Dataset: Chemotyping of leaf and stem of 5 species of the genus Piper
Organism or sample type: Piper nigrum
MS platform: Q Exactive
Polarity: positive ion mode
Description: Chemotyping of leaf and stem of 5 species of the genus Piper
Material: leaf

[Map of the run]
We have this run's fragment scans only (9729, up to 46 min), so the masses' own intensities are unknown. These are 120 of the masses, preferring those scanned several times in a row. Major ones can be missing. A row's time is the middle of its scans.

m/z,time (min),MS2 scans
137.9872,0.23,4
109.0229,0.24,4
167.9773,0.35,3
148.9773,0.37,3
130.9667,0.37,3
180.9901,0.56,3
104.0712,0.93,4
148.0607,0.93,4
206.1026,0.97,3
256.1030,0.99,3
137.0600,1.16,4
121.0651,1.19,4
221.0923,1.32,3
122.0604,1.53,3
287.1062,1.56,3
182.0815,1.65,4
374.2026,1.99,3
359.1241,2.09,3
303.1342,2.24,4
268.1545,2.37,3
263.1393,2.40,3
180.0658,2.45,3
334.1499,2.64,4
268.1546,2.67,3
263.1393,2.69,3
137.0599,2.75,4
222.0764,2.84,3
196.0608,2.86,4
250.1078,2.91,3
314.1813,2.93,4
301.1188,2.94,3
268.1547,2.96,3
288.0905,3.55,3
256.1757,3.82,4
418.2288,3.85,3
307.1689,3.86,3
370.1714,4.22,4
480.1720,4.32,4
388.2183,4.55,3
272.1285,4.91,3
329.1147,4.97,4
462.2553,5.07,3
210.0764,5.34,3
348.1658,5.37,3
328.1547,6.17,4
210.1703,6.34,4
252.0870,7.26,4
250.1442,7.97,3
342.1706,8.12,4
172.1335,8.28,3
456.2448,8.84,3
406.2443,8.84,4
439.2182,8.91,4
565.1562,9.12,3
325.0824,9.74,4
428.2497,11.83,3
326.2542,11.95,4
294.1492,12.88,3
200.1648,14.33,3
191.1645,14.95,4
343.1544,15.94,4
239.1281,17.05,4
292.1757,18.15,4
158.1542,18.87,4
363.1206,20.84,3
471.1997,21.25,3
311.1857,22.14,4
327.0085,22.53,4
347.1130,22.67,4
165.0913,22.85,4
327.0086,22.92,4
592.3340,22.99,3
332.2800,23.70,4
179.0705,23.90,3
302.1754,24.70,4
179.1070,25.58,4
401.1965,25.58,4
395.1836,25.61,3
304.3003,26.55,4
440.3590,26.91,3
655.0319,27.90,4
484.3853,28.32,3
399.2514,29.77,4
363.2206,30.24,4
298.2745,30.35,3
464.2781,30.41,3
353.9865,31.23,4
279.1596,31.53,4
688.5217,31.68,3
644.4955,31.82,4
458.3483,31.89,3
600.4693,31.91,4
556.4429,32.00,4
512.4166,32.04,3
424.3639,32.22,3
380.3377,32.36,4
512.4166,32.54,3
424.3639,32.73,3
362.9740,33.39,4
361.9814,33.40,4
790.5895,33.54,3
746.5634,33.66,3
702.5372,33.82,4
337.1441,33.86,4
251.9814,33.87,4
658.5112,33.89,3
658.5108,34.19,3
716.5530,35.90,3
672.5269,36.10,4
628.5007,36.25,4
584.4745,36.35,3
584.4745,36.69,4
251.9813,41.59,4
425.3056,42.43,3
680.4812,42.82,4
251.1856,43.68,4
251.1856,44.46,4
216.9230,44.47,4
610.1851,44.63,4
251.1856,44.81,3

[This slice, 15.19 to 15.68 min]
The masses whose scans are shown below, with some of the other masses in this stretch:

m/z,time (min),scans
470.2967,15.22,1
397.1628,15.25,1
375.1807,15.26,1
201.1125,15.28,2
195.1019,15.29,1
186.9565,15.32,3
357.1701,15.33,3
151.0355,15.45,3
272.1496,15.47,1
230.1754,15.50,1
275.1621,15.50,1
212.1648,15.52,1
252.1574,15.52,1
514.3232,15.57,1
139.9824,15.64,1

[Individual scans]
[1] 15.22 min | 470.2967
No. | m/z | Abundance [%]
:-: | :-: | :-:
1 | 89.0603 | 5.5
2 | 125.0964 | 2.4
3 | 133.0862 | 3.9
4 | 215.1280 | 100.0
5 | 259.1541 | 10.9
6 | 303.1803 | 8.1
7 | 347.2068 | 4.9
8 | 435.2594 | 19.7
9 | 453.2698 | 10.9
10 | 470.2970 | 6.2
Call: C21H44NO10+; most likely C21H40O10 as [M+NH4]+. No structure assigned.
Candidates for C21H40O10 [M+NH4]+, with the chance of each: O=C(O)CCCCCCCC(=O)OCCOCCOCCOCCOCCOCCO (in silico) (0.21) | something else (0.79)

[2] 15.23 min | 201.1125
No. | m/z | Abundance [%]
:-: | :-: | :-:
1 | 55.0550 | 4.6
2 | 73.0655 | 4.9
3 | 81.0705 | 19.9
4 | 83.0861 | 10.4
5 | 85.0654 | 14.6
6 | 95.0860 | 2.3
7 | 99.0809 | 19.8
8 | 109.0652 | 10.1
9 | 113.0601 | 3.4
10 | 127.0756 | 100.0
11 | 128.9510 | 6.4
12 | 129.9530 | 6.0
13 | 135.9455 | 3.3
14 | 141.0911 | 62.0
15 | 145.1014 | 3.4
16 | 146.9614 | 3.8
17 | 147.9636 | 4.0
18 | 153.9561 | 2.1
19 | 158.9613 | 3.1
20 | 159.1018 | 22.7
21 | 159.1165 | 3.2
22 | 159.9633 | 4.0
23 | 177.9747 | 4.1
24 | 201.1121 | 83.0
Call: Ion formula C10H17O4+; adduct and structure open.

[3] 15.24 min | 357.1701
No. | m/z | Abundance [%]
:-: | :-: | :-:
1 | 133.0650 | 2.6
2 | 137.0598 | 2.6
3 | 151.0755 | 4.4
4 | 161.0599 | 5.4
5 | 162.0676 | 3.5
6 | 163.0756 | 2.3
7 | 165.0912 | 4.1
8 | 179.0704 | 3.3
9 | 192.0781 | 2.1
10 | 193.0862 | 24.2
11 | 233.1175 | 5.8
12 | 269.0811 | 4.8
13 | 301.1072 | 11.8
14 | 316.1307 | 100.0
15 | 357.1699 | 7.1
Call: Ion formula C21H25O5+; adduct and structure open.

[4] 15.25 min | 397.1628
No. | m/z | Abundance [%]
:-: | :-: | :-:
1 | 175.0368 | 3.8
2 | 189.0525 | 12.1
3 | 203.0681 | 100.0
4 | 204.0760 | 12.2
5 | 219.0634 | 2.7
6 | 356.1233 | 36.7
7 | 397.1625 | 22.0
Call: Tentative composition C21H26NaO6+.

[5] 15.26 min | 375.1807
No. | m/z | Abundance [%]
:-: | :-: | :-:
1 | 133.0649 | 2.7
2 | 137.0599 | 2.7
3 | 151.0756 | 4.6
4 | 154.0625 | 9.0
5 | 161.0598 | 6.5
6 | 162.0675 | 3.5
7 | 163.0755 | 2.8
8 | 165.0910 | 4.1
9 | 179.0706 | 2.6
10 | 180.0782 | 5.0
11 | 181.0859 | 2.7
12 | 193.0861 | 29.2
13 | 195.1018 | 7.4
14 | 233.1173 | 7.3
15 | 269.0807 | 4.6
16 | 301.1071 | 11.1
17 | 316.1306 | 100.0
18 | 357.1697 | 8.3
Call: [M+H]+ of C21H26O6; probably C=CCc1cc(OC)c(OC(C)C(O)c2ccc(O)c(OC)c2)c(OC)c1 or a near isomer. Likely class: Stilbenes.
Candidates for C21H26O6 [M+H]+, with the chance of each: C=CCc1cc(OC)c(OC(C)C(O)c2ccc(O)c(OC)c2)c(OC)c1 (0.48) | C=CCc1cc(OC)c(Oc2cc(C(O)C(C)O)ccc2OC)c(OC)c1 (0.08) | something else (0.44)

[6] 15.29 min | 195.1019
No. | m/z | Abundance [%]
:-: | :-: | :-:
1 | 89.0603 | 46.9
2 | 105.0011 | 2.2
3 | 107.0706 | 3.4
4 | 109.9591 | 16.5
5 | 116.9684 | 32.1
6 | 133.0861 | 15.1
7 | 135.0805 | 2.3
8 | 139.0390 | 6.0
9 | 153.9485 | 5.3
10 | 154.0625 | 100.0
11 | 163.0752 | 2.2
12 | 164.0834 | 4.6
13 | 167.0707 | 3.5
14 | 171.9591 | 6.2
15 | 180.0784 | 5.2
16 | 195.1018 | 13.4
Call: Tentatively Methoxyeugenol, C=CCc1cc(OC)c(O)c(OC)c1 or a related isomer (C11H14O3, [M+H]+). Likely class: Phenols.
Candidates for C11H14O3 [M+H]+, with the chance of each: Methoxyeugenol, C=CCc1cc(OC)c(O)c(OC)c1 (0.19) | 2,5-Dimethoxy-4-(2-propenyl)phenol, C=CCc1cc(OC)c(O)cc1OC (0.11) | C=CCc1cc(O)c(OC)c(OC)c1 (0.05) | something else (0.65)

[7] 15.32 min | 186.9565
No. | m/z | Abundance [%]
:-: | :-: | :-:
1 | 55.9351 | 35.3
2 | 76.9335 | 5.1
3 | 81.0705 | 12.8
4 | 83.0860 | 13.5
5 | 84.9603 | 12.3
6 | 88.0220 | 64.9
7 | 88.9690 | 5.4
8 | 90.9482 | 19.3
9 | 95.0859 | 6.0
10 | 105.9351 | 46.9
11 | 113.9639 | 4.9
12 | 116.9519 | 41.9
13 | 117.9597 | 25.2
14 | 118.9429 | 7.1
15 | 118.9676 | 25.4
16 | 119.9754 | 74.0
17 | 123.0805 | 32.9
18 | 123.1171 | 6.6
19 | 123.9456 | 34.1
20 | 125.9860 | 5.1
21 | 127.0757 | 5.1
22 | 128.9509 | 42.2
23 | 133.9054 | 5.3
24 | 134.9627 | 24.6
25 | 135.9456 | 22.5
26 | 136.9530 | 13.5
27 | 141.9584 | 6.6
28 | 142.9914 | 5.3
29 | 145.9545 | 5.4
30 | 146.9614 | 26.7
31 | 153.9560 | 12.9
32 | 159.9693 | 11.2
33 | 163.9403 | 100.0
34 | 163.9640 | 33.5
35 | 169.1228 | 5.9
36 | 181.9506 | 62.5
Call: Likely inorganic or metal-containing ion.

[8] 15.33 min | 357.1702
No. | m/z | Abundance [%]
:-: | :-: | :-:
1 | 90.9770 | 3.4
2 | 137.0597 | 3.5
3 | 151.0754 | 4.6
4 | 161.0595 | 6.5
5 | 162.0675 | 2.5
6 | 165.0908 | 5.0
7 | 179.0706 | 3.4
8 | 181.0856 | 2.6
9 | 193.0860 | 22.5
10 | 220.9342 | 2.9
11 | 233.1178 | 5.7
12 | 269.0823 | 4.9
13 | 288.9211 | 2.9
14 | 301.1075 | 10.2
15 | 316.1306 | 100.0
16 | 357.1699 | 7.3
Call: Ion formula C21H25O5+; adduct and structure open.

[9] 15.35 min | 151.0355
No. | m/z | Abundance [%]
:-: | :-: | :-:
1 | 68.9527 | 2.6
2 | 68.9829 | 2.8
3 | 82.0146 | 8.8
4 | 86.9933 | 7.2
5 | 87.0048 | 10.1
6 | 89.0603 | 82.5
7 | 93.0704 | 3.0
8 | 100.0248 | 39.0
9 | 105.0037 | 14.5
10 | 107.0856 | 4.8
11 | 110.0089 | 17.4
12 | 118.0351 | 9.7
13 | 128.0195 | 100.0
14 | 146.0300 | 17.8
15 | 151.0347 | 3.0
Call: Reads as magnesium adduct ion (MgC5H7N2O2+).

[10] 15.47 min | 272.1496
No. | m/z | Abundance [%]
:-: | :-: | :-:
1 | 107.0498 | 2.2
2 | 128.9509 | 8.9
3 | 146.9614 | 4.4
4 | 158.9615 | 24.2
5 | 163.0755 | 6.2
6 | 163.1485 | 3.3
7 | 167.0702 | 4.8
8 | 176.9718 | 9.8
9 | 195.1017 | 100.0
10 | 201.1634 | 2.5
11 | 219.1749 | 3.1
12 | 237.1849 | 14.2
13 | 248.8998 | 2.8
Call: Ion formula C13H22NO5+; adduct and structure open.

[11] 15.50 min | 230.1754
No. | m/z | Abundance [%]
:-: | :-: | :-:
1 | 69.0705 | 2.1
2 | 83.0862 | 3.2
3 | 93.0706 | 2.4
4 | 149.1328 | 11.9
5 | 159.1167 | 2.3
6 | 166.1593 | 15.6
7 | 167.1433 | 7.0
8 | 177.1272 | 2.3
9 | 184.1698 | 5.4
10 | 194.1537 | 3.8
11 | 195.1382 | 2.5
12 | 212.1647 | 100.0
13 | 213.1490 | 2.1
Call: C12H24NO3+; most likely C12H23NO3 as [M+H]+. No structure assigned. Likely class: Fatty Acyls.
Candidates for C12H23NO3 [M+H]+, with the chance of each: 12-amino-12-oxododecanoic acid, NC(=O)CCCCCCCCCCC(=O)O (in silico) (0.21) | something else (0.79)

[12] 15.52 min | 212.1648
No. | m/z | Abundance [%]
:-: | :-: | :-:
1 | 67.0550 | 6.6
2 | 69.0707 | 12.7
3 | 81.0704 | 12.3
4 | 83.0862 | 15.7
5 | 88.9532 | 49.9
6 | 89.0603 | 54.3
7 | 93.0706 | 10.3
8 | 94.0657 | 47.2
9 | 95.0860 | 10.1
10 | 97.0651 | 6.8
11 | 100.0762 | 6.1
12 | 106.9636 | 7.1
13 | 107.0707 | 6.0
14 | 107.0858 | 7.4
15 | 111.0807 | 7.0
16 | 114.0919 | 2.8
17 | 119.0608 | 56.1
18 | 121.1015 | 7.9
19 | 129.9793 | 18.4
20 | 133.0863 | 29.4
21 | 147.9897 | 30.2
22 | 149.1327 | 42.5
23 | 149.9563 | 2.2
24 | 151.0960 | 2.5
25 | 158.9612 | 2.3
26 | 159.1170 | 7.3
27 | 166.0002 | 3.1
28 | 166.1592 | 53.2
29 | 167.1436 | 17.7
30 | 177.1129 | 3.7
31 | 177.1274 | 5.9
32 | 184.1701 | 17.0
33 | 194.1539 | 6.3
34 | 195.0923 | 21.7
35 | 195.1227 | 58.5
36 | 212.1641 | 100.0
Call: Losses from the precursor: CO to 184.1701, CH3NO to 167.1436, CH2O2 to 166.1592, C3H9NO2 to 121.1015. Ion formula C12H22NO2+; adduct and structure open.

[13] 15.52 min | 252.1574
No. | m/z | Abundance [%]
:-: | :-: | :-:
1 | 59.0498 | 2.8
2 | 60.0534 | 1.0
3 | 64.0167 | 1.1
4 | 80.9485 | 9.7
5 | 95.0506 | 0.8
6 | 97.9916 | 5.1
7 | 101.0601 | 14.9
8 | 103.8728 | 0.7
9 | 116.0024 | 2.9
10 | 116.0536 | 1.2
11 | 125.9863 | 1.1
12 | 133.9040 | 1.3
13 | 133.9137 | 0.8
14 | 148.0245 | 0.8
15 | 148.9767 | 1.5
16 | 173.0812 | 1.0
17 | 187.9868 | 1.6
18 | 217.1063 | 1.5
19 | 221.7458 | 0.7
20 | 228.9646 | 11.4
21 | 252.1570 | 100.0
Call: Comes out with scan 11, and the two masses fit one molecule, C12H23NO3, as [M+H]+ there and [M+Na]+ here. So this ion is probably C12H23NNaO3+.

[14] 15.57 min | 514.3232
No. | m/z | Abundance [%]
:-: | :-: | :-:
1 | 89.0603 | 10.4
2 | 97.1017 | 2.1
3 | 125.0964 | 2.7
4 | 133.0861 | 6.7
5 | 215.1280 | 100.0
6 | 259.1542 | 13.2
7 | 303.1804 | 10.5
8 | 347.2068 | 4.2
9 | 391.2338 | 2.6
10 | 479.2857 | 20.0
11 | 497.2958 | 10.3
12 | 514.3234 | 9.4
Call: C23H48NO11+; most likely C23H44O11 as [M+NH4]+. No structure assigned.
Candidates for C23H44O11 [M+NH4]+, with the chance of each: O=C(O)CCCCCCCC(=O)OCCOCCOCCOCCOCCOCCOCCO (in silico) (0.15) | O=C(CCCCCCCC(=O)OCCOCCOCCOCCO)OCCOCCOCCO (in silico) (0.07) | something else (0.78)

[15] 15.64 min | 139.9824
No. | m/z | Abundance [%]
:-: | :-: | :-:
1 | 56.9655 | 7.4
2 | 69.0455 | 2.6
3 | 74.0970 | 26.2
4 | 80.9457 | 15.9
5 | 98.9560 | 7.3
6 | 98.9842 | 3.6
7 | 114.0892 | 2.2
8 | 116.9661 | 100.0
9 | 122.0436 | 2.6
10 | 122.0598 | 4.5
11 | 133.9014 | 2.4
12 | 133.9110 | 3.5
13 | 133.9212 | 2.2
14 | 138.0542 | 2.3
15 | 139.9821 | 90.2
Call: Likely inorganic or metal-containing ion.

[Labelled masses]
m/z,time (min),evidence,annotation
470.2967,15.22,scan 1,"probably C21H40O10 [M+NH4]+, in a PEG-type series, so probably a contaminant"
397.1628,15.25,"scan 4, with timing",probably [M+Na]+ of the molecule that gives 375.1807 (C21H26O6)
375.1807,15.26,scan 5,"likely C=CCc1cc(OC)c(OC(C)C(O)c2ccc(O)c(OC)c2)c(OC)c1 or an isomer, C21H26O6 [M+H]+"
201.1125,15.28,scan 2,C10H17O4+
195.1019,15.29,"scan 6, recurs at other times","tentatively Methoxyeugenol or an isomer, C11H14O3 [M+H]+ (perhaps background, or a peak's tail)"
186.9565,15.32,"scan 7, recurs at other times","probably an inorganic or metal-containing ion (perhaps background, or a peak's tail)"
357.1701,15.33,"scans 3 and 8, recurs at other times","C21H25O5+ (perhaps background, or a peak's tail)"
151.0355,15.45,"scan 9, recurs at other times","probably a magnesium adduct ion (perhaps background, or a peak's tail)"
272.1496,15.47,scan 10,C13H22NO5+
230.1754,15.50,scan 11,probably C12H23NO3 [M+H]+
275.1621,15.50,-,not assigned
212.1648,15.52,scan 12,C12H22NO2+
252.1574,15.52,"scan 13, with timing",probably [M+Na]+ of the molecule that gives 230.1754 (C12H23NO3)
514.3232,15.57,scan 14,"probably C23H44O11 [M+NH4]+, in a PEG-type series, so probably a contaminant"
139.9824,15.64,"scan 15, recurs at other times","probably an inorganic or metal-containing ion (perhaps background, or a peak's tail)"

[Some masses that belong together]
- At 15.26 min, 2 masses probably come from one molecule, likely C=CCc1cc(OC)c(OC(C)C(O)c2ccc(O)c(OC)c2)c(OC)c1 or an isomer (C21H26O6): 375.1807 [M+H]+ and 397.1628 [M+Na]+.
- At 15.50 min, 2 masses probably come from one molecule, C12H23NO3: 230.1754 [M+H]+ and 252.1574 [M+Na]+.